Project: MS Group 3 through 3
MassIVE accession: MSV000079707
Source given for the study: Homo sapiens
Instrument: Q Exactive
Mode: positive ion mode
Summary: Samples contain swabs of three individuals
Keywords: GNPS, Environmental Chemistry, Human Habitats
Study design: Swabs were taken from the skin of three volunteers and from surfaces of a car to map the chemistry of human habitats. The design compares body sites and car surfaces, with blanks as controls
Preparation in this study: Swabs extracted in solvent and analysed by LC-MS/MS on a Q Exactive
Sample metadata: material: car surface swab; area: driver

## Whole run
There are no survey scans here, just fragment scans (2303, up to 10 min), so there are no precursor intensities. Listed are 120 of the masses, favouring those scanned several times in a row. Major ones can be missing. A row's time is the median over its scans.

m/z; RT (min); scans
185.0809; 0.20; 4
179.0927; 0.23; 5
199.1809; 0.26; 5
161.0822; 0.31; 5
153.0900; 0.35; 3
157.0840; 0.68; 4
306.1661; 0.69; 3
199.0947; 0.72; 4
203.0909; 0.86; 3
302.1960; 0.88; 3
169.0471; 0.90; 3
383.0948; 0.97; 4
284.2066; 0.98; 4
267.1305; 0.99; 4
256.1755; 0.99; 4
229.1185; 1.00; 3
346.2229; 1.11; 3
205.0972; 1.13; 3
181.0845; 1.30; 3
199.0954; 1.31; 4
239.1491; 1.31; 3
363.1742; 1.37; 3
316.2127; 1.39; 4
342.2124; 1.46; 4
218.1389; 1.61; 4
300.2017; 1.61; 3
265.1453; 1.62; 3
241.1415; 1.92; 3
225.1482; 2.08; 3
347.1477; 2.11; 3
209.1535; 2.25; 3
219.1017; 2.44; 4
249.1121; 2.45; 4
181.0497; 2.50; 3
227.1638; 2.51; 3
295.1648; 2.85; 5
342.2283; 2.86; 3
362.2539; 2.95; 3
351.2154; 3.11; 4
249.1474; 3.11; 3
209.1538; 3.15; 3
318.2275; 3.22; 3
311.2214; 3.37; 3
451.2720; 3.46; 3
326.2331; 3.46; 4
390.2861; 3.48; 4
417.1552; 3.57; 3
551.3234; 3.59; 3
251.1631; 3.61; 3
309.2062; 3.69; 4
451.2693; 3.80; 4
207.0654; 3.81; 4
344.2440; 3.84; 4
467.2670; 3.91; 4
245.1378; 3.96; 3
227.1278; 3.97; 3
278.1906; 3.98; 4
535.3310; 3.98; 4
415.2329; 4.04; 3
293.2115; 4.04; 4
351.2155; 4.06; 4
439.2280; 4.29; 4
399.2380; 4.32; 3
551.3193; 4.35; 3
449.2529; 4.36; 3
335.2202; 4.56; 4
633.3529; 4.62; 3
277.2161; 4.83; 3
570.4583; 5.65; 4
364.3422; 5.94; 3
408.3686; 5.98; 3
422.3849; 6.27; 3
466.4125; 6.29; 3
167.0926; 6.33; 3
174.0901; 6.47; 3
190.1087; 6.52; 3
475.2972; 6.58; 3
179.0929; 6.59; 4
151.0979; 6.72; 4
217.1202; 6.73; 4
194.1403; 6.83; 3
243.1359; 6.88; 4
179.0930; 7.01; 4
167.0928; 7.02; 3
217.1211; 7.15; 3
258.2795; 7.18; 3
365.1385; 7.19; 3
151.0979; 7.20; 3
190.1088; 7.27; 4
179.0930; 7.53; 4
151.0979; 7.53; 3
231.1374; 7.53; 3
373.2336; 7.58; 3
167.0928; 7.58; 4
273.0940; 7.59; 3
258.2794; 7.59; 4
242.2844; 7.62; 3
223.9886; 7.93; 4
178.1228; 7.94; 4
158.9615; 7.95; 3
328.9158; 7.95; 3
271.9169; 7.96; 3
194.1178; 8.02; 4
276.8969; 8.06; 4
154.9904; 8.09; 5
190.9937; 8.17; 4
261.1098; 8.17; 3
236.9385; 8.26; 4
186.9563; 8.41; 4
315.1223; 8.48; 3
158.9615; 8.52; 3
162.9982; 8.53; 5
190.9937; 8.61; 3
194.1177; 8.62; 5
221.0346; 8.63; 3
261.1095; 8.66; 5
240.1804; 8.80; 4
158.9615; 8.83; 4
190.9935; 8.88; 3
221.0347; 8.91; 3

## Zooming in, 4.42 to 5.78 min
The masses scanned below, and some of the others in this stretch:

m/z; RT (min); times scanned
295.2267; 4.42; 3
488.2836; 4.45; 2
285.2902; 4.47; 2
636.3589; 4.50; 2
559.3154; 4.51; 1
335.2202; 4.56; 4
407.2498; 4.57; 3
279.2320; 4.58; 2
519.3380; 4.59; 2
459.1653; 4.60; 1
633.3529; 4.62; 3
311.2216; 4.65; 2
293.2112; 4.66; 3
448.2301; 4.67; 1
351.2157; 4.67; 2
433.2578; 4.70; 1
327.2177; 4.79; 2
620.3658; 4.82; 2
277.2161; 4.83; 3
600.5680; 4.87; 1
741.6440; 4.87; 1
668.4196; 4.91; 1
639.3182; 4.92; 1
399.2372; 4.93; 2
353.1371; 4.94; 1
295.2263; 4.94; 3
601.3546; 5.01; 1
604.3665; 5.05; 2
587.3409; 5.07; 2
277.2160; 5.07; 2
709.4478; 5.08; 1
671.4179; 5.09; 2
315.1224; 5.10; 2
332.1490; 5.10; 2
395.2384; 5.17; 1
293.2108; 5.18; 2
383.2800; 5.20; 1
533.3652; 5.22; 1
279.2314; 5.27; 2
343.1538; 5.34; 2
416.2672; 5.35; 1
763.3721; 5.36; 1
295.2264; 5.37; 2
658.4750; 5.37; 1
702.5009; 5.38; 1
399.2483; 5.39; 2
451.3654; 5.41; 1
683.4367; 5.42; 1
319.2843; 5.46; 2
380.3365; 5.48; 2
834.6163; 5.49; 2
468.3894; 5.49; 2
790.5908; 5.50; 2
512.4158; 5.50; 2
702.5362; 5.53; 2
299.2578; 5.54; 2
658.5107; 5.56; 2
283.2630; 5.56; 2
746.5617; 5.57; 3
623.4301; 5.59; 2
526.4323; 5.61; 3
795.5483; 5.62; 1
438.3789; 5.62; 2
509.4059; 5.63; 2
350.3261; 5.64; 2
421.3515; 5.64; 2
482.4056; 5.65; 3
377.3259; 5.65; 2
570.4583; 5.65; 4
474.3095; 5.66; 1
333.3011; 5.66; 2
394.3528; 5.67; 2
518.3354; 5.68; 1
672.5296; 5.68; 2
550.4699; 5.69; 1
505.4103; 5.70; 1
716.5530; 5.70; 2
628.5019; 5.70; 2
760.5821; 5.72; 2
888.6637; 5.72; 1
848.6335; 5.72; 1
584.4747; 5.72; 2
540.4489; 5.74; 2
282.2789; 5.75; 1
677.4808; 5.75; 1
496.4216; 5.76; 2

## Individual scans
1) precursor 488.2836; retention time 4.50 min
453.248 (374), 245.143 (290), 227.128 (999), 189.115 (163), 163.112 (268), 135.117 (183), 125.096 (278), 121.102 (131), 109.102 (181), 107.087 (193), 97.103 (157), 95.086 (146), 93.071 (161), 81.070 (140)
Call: Neutral losses: H2O + NH3 to 453.248. Low-mass fragments fit 135.117 C10H15+, 121.102 C9H13+, 109.102 C8H13+, 95.086 C7H11+, 81.070 C6H9+. Formula: undetermined. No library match.

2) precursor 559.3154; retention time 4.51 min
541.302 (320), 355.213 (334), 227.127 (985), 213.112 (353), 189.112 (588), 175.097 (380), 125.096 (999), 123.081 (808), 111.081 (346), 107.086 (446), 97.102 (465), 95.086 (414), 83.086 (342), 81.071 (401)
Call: Candidate ion formulas, none certain: C34H43N2O5+ 0.57. Under C34H43N2O5+: fragments: 227.127 C12H19O4+, 213.112 C11H17O4+, 189.112 C9H17O4+, 175.097 C8H15O4+, 111.081 C7H11O+, 107.086 C8H11+, 97.102 C7H13+, 95.086 C7H11+, 83.086 C6H11+, 81.071 C6H9+. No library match.

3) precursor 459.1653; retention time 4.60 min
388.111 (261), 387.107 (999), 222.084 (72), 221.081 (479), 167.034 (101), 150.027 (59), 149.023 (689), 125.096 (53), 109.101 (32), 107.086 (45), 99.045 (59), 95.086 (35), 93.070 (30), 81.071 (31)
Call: Ion C24H27O9+, likely [M+H]+ of C24H26O9; structure open.
Possible structures for C24H26O9 [M+H]+ (probability): O=C(O)c1ccc(C(=O)OCCCCOC(=O)c2ccc(C(=O)OCCCCO)cc2)cc1, p=40% | CC(C)(CO)OC(=O)c1ccc(C(=O)OCC(C)(C)OC(=O)c2ccc(C(=O)O)cc2)cc1, p=5% | other, p=55%
Peak formulas, by exact mass: 387.107 C20H19O8+ | 221.081 C12H13O4+ | 167.034 C8H7O4+ | 149.023 C8H5O3+ | 107.086 C8H11+ | 99.045 C5H7O2+

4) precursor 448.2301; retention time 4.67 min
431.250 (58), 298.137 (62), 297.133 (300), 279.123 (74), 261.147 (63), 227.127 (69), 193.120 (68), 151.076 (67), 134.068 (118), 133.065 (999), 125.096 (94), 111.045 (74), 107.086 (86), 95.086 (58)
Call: Ion C24H34NO7+, likely [M+NH4]+ of C24H30O7; structure open.
Peak formulas, by exact mass: 297.133 C15H21O6+ | 279.123 C15H19O5+ | 151.076 C9H11O2+ | 133.065 C9H9O+ | 111.045 C6H7O2+ | 107.086 C8H11+ | 95.086 C7H11+

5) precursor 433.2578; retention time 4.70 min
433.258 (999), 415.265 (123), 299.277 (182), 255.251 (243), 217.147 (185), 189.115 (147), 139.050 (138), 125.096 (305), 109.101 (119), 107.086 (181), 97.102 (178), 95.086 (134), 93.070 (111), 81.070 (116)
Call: Low-mass fragments fit 139.050 C6H7N2O2+, 109.101 C8H13+, 107.086 C8H11+, 97.102 C7H13+, 95.086 C7H11+, 93.070 C7H9+, 81.070 C6H9+. Formula: undetermined. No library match.

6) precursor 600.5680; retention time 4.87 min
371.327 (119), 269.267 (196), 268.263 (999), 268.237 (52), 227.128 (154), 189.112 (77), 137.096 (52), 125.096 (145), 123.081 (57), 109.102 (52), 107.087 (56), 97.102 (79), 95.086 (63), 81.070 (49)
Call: Low-mass fragments fit 109.102 C8H13+, 97.102 C7H13+, 95.086 C7H11+. Formula: undetermined. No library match.

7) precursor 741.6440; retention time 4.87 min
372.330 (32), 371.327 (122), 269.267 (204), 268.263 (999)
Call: Ion formula probably C42H85N4O6+.
Peak formulas, by exact mass: 371.327 C21H43N2O3+ | 268.263 C17H34NO+

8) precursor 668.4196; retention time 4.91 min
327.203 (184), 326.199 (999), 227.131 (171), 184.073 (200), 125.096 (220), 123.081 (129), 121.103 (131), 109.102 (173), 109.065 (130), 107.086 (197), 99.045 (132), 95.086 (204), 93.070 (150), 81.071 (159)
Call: Low-mass fragments fit 109.102 C8H13+, 109.065 C7H9O+, 107.086 C8H11+, 99.045 C5H7O2+, 95.086 C7H11+, 93.070 C7H9+, 81.071 C6H9+. Candidate ion formulas, none certain: C36H62NO8S+ 0.18. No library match.

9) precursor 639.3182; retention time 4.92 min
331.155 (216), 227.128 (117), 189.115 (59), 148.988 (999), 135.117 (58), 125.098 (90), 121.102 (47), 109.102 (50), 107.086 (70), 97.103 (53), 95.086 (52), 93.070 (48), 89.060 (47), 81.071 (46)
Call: Low-mass fragments fit 135.117 C10H15+, 109.102 C8H13+, 107.086 C8H11+, 95.086 C7H11+. Formula: undetermined. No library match.

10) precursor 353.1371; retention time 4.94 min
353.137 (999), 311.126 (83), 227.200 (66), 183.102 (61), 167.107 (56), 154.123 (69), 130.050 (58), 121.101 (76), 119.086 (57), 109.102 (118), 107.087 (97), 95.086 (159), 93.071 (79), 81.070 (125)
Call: Ion formula probably C19H22NaO5+.
Peak formulas, by exact mass: 353.137 C19H22NaO5+ (precursor) | 311.126 C17H20NaO4+ | 183.102 C10H15O3+ | 167.107 C10H15O2+ | 121.101 C9H13+ | 119.086 C9H11+ | 109.102 C8H13+ | 95.086 C7H11+ | 81.070 C6H9+

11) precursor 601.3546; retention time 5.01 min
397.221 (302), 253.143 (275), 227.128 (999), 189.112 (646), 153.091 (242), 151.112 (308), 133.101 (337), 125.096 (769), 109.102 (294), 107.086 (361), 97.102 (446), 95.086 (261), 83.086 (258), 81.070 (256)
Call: Low-mass fragments fit 133.101 C10H13+, 109.102 C8H13+, 107.086 C8H11+, 97.102 C7H13+, 95.086 C7H11+, 83.086 C6H11+, 81.070 C6H9+. Candidate ion formulas, none certain: C29H54NaO11+ 0.22. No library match.

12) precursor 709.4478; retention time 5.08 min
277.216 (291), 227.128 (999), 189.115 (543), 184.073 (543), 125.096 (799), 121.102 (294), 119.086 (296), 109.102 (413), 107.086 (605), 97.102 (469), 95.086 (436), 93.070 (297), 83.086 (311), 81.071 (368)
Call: Low-mass fragments fit 121.102 C9H13+, 119.086 C9H11+, 109.102 C8H13+, 107.086 C8H11+, 97.102 C7H13+, 95.086 C7H11+, 93.070 C7H9+, 83.086 C6H11+, 81.071 C6H9+. Candidate ion formulas, none certain: C34H65N2O13+ 0.08. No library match.

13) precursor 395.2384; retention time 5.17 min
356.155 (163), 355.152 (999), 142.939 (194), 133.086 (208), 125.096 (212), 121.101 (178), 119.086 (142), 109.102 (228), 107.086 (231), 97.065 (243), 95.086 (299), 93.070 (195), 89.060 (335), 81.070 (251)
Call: Low-mass fragments fit 121.101 C9H13+, 119.086 C9H11+, 109.102 C8H13+, 107.086 C8H11+, 97.065 C6H9O+, 95.086 C7H11+, 93.070 C7H9+, 89.060 C4H9O2+, 81.070 C6H9+. Formula: undetermined. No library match.

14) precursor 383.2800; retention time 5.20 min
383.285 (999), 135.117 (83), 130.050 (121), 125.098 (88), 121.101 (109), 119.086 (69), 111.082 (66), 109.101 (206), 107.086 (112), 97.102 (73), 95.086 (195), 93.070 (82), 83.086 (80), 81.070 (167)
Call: Low-mass fragments fit 135.117 C10H15+, 130.050 C5H8NO3+, 121.101 C9H13+, 119.086 C9H11+, 109.101 C8H13+, 107.086 C8H11+, 97.102 C7H13+, 95.086 C7H11+, 93.070 C7H9+, 83.086 C6H11+, 81.070 C6H9+. Formula: undetermined. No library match.

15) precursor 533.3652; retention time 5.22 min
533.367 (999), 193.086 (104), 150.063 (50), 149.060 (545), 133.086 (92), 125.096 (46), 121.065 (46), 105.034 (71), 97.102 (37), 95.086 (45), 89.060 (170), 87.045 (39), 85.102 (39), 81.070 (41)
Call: Ion C26H54NaO9+, likely [M+Na]+ of C26H54O9; structure open. Class: Organooxygen compounds. This ion alone may not settle the call.
Peak formulas, by exact mass: 533.367 C26H54NaO9+ (precursor) | 193.086 C11H13O3+ | 149.060 C9H9O2+ | 133.086 C6H13O3+ | 121.065 C8H9O+ | 105.034 C7H5O+ | 97.102 C7H13+ | 95.086 C7H11+ | 89.060 C4H9O2+ | 87.045 C4H7O2+ | 85.102 C6H13+ | 81.070 C6H9+

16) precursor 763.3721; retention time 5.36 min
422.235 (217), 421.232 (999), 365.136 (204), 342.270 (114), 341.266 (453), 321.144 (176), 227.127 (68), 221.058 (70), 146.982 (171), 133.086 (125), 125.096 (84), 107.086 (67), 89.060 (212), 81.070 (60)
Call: Low-mass fragments fit 107.086 C8H11+, 89.060 C4H9O2+, 81.070 C6H9+. Formula: undetermined. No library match.

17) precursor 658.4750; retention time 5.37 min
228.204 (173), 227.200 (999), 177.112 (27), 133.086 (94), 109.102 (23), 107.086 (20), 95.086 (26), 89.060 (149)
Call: Tentatively CCCCCCCCCCCC(=O)OCCOCCOCCOCCOCCOCCOCCOCCOCCOCCO or a related isomer (C32H64O12, [M+NH4]+). Class: Fatty Acyls.
Peak formulas, by exact mass: 227.200 C14H27O2+ | 133.086 C6H13O3+ | 89.060 C4H9O2+

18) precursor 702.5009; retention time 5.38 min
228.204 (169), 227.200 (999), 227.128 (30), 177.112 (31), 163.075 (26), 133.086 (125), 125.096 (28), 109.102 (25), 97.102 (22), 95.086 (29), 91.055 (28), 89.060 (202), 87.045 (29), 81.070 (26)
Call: [M+NH4]+ of C34H68O13; probably CCCCCCCCCCCC(=O)OCCOCCOCCOCCOCCOCCOCCOCCOCCOCCOCCO or a near isomer. Class: Fatty Acyls.
Peak formulas, by exact mass: 227.200 C14H27O2+ | 133.086 C6H13O3+ | 89.060 C4H9O2+

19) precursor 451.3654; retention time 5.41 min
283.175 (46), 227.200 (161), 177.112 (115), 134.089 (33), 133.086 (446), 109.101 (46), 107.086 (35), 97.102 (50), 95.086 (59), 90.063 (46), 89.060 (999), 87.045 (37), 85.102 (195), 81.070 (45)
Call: Tentatively Hexaethylene glycol monododecyl ether, CCCCCCCCCCCCOCCOCCOCCOCCOCCOCCO or a related isomer (C24H50O7, [M+H]+). Class: Organooxygen compounds.
Peak formulas, by exact mass: 283.175 C12H27O7+ | 227.200 C14H27O2+ | 109.101 C8H13+ | 97.102 C7H13+ | 95.086 C7H11+ | 85.102 C6H13+ | 81.070 C6H9+

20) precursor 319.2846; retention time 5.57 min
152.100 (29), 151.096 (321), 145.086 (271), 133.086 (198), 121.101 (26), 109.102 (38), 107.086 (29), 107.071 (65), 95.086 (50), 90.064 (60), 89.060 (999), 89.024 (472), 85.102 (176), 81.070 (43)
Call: Tentatively Triethylene Glycol Monododecyl Ether, CCCCCCCCCCCCOCCOCCOCCO or a related isomer (C18H38O4, [M+H]+). Class: Organooxygen compounds.
Peak formulas, by exact mass: 151.096 C6H15O4+ | 145.086 C7H13O3+ | 107.071 C4H11O3+ | 95.086 C7H11+ | 89.024 C3H5O3+ | 85.102 C6H13+ | 81.070 C6H9+

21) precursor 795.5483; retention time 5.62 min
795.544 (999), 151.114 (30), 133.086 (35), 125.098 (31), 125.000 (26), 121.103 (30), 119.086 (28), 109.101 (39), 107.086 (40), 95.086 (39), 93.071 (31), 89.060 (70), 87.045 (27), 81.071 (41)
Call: Low-mass fragments fit 119.086 C9H11+, 109.101 C8H13+, 107.086 C8H11+, 95.086 C7H11+, 93.071 C7H9+, 89.060 C4H9O2+, 87.045 C4H7O2+, 81.071 C6H9+. Formula: undetermined. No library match.

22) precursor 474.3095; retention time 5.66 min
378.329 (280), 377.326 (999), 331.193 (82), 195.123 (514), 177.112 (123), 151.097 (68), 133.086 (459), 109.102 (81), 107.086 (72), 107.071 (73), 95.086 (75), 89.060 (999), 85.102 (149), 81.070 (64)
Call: Tentatively CCCCCCCCCCCCCOCCOCCOCCOCCOS(=O)(=O)O or a related isomer (C21H44O8S, [M+NH4]+). Class: Organic sulfuric acids and derivatives.
Peak formulas, by exact mass: 377.326 C21H45O5+ | 195.123 C8H19O5+ | 177.112 C8H17O4+ | 151.097 C6H15O4+ | 133.086 C6H13O3+ | 109.102 C8H13+ | 107.086 C8H11+ | 107.071 C4H11O3+ | 95.086 C7H11+ | 89.060 C4H9O2+ | 85.102 C6H13+ | 81.070 C6H9+

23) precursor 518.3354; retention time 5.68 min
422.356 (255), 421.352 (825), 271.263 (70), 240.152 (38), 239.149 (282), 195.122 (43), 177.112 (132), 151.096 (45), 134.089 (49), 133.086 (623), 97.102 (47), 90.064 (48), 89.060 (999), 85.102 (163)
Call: Tentatively CCCCCCCCCCCCCOCCOCCOCCOCCOCCOS(=O)(=O)O or a related isomer (C23H48O9S, [M+NH4]+). Class: Organic sulfuric acids and derivatives.
Peak formulas, by exact mass: 421.352 C23H49O6+ | 271.263 C17H35O2+ | 239.149 C10H23O6+ | 195.122 C8H19O5+ | 177.112 C8H17O4+ | 151.096 C6H15O4+ | 133.086 C6H13O3+ | 97.102 C7H13+ | 89.060 C4H9O2+ | 85.102 C6H13+

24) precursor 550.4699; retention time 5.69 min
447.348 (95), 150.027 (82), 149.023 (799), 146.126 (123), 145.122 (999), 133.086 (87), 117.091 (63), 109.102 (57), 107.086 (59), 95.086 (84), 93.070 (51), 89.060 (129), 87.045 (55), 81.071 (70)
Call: Low-mass fragments fit 117.091 C6H13O2+, 109.102 C8H13+, 107.086 C8H11+, 95.086 C7H11+, 93.070 C7H9+, 89.060 C4H9O2+, 87.045 C4H7O2+, 81.071 C6H9+. Formula: undetermined. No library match.

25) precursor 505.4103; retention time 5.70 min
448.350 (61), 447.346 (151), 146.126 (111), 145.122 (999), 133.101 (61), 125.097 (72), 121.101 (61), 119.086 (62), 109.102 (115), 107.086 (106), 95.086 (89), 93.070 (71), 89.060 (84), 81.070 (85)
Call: Ion formula probably C28H57O7+. This ion alone may not settle the call.
Peak formulas, by exact mass: 145.122 C8H17O2+ | 133.101 C10H13+ | 121.101 C9H13+ | 119.086 C9H11+ | 109.102 C8H13+ | 107.086 C8H11+ | 95.086 C7H11+ | 93.070 C7H9+ | 81.070 C6H9+

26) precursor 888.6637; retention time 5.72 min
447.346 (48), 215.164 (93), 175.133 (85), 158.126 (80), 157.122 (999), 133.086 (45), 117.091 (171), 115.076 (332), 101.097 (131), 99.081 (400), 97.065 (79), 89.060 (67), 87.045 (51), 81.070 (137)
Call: Ion formula probably C45H94NO15+. This ion alone may not settle the call.
Peak formulas, by exact mass: 447.346 C28H47O4+ | 215.164 C12H23O3+ | 175.133 C9H19O3+ | 157.122 C9H17O2+ | 133.086 C6H13O3+ | 117.091 C6H13O2+ | 115.076 C6H11O2+ | 101.097 C6H13O+ | 99.081 C6H11O+ | 97.065 C6H9O+ | 89.060 C4H9O2+ | 87.045 C4H7O2+ | 81.070 C6H9+

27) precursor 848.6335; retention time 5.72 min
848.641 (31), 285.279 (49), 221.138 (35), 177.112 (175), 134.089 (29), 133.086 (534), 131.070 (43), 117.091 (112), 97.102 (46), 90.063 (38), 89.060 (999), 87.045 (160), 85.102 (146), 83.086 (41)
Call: Ion C42H90NO15+, likely [M+NH4]+ of C42H86O15; structure open. Class: Organooxygen compounds.
Possible structures for C42H86O15 [M+NH4]+ (probability): CCCCCCCCCCCCCCOCCOCCOCCOCCOCCOCCOCCOCCOCCOCCOCCOCCOCCOCCO, p=47% | other, p=53%
Peak formulas, by exact mass: 848.641 C42H90NO15+ (precursor) | 285.279 C18H37O2+ | 177.112 C8H17O4+ | 133.086 C6H13O3+ | 131.070 C6H11O3+ | 117.091 C6H13O2+ | 97.102 C7H13+ | 89.060 C4H9O2+ | 87.045 C4H7O2+ | 85.102 C6H13+ | 83.086 C6H11+

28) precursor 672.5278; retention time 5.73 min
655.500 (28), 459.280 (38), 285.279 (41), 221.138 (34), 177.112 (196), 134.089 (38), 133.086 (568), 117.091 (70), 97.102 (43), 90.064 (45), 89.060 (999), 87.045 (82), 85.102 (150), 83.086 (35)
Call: Ion C34H74NO11+, likely [M+NH4]+ of C34H70O11; structure open. Class: Organooxygen compounds.
Possible structures for C34H70O11 [M+NH4]+ (probability): CCCCCCCCCCCCCCOCCOCCOCCOCCOCCOCCOCCOCCOCCOCCO, p=28% | CCCCCCCCCCCCC(C)OCCOCCOCCOCCOCCOCCOCCOCCOCCOCCO (in silico), p=5% | other, p=67%
Peak formulas, by exact mass: 285.279 C18H37O2+ | 177.112 C8H17O4+ | 133.086 C6H13O3+ | 117.091 C6H13O2+ | 97.102 C7H13+ | 89.060 C4H9O2+ | 87.045 C4H7O2+ | 85.102 C6H13+

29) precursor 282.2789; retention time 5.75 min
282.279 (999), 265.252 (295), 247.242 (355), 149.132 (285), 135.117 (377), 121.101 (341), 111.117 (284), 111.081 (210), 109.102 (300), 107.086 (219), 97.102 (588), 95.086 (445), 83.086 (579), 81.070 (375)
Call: A weak lead: FA 18:1 amide, C18H35NO, [M+H]+.
Peak formulas, by exact mass: 282.279 C18H36NO+ (precursor) | 265.252 C18H33O+ | 247.242 C18H31+ | 149.132 C11H17+ | 135.117 C10H15+ | 121.101 C9H13+ | 111.117 C8H15+ | 111.081 C7H11O+ | 109.102 C8H13+ | 107.086 C8H11+ | 97.102 C7H13+ | 95.086 C7H11+ | 83.086 C6H11+ | 81.070 C6H9+

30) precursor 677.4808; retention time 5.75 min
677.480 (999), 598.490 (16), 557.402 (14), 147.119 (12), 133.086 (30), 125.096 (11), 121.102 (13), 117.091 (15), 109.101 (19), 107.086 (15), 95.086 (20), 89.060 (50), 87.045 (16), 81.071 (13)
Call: Ion C34H70NaO11+, likely [M+Na]+ of C34H70O11; structure open. Class: Organooxygen compounds. This ion alone may not settle the call.
Peak formulas, by exact mass: 677.480 C34H70NaO11+ (precursor) | 557.402 C29H58NaO8+ | 133.086 C6H13O3+ | 121.102 C9H13+ | 117.091 C6H13O2+ | 109.101 C8H13+ | 107.086 C8H11+ | 95.086 C7H11+ | 89.060 C4H9O2+ | 87.045 C4H7O2+ | 81.071 C6H9+

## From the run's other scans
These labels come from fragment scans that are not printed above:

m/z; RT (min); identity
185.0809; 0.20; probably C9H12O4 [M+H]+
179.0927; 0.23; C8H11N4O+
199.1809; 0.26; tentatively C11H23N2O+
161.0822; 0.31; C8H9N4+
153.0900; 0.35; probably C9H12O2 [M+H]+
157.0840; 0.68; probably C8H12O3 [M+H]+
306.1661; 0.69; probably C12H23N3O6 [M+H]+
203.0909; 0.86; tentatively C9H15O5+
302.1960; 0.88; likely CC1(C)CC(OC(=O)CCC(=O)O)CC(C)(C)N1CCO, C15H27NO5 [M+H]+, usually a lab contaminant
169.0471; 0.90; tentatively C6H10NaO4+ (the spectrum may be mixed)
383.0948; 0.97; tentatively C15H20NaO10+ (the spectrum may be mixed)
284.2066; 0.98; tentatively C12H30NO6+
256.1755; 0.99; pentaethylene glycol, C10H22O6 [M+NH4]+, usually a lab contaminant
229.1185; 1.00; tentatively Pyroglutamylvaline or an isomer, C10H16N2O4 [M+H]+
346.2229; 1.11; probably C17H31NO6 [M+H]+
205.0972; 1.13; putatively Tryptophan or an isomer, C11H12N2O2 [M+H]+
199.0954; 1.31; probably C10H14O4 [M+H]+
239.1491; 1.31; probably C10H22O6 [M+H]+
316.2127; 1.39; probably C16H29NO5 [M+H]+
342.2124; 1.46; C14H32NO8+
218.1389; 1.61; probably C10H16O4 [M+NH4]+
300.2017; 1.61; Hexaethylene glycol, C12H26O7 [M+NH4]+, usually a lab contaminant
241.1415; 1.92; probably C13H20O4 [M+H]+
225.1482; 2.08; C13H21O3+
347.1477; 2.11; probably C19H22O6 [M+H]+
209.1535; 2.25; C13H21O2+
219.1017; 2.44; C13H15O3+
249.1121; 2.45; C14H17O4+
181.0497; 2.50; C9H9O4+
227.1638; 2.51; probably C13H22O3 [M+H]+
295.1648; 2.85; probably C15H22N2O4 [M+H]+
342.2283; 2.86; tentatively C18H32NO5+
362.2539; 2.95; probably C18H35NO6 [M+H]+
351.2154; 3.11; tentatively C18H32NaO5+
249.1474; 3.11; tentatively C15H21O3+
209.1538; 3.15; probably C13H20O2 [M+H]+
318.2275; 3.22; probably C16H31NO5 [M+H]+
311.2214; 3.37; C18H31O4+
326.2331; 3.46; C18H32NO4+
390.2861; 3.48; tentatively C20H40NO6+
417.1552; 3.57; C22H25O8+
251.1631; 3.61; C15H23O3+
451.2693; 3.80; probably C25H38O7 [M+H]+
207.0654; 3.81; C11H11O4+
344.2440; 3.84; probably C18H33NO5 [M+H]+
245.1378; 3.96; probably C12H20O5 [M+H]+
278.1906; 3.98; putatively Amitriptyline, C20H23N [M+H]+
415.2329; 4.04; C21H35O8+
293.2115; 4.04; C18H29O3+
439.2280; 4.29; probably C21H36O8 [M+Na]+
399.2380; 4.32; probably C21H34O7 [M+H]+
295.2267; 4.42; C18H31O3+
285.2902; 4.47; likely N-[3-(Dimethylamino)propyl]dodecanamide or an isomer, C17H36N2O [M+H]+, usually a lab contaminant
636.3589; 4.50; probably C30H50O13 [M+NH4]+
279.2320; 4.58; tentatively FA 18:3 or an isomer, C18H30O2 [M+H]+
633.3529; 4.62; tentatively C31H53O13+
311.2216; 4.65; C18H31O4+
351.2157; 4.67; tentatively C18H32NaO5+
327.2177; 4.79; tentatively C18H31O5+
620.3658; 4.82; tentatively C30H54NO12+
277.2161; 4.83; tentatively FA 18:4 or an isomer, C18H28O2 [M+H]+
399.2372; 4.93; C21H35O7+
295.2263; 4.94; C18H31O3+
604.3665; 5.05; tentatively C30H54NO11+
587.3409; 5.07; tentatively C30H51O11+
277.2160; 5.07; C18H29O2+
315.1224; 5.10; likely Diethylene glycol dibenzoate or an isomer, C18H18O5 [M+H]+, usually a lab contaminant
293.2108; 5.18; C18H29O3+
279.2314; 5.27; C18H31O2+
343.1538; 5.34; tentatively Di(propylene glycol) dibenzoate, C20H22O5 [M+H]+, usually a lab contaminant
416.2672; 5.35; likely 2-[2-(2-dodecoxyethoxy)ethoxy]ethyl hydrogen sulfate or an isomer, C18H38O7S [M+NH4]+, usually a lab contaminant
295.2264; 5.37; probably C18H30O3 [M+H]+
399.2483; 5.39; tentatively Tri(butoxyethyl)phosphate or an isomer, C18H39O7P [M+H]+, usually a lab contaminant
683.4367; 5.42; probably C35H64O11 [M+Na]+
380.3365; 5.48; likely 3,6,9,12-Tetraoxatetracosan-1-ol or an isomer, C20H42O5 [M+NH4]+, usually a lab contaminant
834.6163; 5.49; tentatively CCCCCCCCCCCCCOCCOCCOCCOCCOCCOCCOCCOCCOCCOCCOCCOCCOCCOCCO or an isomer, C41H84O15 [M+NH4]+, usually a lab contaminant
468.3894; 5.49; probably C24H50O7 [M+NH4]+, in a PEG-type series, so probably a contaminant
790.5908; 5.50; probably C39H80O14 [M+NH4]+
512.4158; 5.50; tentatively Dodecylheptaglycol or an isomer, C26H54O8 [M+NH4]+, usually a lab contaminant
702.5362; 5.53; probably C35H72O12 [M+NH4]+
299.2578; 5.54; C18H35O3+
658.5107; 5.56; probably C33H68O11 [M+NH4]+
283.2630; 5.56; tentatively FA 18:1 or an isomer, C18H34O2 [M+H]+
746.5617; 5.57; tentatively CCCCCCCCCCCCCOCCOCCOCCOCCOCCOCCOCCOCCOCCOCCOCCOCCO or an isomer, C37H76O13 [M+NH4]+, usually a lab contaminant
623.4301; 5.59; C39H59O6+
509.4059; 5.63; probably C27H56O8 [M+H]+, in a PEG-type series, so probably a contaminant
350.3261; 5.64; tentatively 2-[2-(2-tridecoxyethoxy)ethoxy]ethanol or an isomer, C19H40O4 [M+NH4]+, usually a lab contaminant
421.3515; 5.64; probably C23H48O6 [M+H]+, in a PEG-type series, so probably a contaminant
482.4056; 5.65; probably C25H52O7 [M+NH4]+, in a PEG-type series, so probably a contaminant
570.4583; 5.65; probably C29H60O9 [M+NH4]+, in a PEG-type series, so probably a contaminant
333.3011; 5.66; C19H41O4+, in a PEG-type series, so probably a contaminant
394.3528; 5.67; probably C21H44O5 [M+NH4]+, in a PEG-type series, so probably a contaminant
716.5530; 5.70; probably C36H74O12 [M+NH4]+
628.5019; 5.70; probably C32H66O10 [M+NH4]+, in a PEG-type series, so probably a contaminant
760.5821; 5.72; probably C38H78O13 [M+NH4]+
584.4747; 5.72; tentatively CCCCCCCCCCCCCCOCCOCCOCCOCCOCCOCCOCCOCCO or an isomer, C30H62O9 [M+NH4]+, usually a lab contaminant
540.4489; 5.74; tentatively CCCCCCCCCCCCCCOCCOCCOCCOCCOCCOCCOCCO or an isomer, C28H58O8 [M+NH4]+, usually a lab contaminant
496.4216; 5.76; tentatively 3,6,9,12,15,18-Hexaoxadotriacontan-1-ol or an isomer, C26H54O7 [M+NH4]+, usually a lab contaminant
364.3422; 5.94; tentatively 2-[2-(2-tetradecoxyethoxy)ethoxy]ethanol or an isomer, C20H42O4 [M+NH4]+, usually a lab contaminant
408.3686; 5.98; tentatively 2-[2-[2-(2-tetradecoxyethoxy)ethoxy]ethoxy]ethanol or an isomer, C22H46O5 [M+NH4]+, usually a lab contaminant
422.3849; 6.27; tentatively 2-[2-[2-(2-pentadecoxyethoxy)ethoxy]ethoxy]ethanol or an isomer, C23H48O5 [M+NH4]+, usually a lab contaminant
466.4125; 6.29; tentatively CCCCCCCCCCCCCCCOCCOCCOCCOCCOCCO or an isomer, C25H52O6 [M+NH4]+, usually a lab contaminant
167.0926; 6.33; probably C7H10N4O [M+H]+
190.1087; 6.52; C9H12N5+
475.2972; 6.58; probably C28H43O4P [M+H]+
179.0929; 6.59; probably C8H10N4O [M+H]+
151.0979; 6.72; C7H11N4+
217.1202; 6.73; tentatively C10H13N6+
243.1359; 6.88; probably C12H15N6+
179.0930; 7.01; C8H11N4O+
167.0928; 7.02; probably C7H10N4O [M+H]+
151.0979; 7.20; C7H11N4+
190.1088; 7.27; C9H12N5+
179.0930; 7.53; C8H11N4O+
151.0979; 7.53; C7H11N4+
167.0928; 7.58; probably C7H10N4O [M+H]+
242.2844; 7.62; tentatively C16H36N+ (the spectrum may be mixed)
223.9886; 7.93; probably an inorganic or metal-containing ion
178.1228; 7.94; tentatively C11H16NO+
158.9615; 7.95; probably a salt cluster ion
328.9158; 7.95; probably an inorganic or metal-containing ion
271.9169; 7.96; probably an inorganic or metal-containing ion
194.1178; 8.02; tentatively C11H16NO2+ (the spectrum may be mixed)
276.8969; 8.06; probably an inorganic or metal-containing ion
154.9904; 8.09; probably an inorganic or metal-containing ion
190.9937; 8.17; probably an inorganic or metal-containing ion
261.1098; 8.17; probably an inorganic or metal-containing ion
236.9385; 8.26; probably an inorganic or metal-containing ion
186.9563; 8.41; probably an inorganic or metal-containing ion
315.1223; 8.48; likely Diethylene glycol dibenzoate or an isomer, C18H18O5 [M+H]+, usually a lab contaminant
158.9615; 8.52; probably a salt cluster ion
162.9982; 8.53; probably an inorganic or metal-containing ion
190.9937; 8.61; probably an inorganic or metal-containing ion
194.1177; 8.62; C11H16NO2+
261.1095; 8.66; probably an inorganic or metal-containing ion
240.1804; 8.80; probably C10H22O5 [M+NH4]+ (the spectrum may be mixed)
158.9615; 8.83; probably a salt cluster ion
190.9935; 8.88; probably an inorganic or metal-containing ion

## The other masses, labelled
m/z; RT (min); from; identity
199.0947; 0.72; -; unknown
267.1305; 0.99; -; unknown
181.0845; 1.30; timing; probably [M+H-H2O]+ of the molecule that gives 199.0954 (C10H14O4)
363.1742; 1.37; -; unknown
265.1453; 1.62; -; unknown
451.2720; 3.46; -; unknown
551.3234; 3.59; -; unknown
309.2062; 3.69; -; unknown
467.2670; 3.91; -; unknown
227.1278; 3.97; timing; probably [M+H-H2O]+ of the molecule that gives 245.1378 (C12H20O5)
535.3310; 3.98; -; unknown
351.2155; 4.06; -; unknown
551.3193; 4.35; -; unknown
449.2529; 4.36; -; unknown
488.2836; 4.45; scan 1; unknown
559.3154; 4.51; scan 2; unknown
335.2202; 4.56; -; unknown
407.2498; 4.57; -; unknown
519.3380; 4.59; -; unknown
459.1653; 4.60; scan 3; probably C24H26O9 [M+H]+
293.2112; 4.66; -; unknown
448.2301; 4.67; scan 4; probably C24H30O7 [M+NH4]+
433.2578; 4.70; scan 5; unknown
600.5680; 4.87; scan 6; unknown
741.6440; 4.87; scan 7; tentatively C42H85N4O6+
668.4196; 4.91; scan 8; unknown
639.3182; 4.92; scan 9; unknown
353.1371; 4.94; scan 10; tentatively C19H22NaO5+
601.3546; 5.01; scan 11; unknown
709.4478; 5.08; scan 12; unknown
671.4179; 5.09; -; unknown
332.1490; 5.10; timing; probably [M+NH4]+ of the molecule that gives 315.1224 (likely Diethylene glycol dibenzoate or an isomer), usually a lab contaminant
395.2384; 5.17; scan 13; unknown
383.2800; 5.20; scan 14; unknown
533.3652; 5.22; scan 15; probably C26H54O9 [M+Na]+
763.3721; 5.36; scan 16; unknown
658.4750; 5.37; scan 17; tentatively CCCCCCCCCCCC(=O)OCCOCCOCCOCCOCCOCCOCCOCCOCCOCCO or an isomer, C32H64O12 [M+NH4]+, usually a lab contaminant
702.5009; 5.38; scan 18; likely CCCCCCCCCCCC(=O)OCCOCCOCCOCCOCCOCCOCCOCCOCCOCCOCCO or an isomer, C34H68O13 [M+NH4]+, usually a lab contaminant
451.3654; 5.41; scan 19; tentatively Hexaethylene glycol monododecyl ether or an isomer, C24H50O7 [M+H]+, usually a lab contaminant
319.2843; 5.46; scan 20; tentatively Triethylene Glycol Monododecyl Ether or an isomer, C18H38O4 [M+H]+, usually a lab contaminant
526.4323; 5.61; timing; probably [M+NH4]+ of the molecule that gives 509.4059 (C27H56O8), in a PEG-type series, so probably a contaminant
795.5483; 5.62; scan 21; unknown
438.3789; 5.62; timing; probably [M+NH4]+ of the molecule that gives 421.3515 (C23H48O6), in a PEG-type series, so probably a contaminant
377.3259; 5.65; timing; probably [M+H]+ of the molecule that gives 394.3528 (C21H44O5), in a PEG-type series, so probably a contaminant
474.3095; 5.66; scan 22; tentatively CCCCCCCCCCCCCOCCOCCOCCOCCOS(=O)(=O)O or an isomer, C21H44O8S [M+NH4]+, usually a lab contaminant
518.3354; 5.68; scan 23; tentatively CCCCCCCCCCCCCOCCOCCOCCOCCOCCOS(=O)(=O)O or an isomer, C23H48O9S [M+NH4]+, usually a lab contaminant
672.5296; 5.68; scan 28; probably C34H70O11 [M+NH4]+, in a PEG-type series, so probably a contaminant
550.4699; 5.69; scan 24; unknown
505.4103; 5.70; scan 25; tentatively C28H57O7+
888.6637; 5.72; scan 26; tentatively C45H94NO15+
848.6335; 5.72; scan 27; probably C42H86O15 [M+NH4]+
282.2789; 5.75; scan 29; tentatively FA 18:1 amide, C18H35NO [M+H]+, usually a lab contaminant
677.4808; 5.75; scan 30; probably C34H70O11 [M+Na]+
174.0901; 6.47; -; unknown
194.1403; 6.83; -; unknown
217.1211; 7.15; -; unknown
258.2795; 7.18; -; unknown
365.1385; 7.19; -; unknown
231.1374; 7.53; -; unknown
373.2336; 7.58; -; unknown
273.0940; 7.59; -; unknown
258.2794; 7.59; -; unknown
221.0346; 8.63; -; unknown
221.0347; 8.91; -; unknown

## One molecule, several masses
- At 1.31 min, 2 masses probably come from one molecule, C10H14O4: 199.0954 [M+H]+ and 181.0845 [M+H-H2O]+.
- At 3.96 min, 2 masses probably come from one molecule, C12H20O5: 245.1378 [M+H]+ and 227.1278 [M+H-H2O]+.
- At 5.10 min, 2 masses probably come from one molecule, likely Diethylene glycol dibenzoate or an isomer (C18H18O5), usually a lab contaminant: 315.1224 [M+H]+ and 332.1490 [M+NH4]+.
- At 5.63 min, 2 masses probably come from one molecule, C27H56O8, in a PEG-type series, so probably a contaminant: 509.4059 [M+H]+ and 526.4323 [M+NH4]+.
- At 5.64 min, 2 masses probably come from one molecule, C23H48O6, in a PEG-type series, so probably a contaminant: 421.3515 [M+H]+ and 438.3789 [M+NH4]+.
- At 5.67 min, 2 masses probably come from one molecule, C21H44O5, in a PEG-type series, so probably a contaminant: 394.3528 [M+NH4]+ and 377.3259 [M+H]+.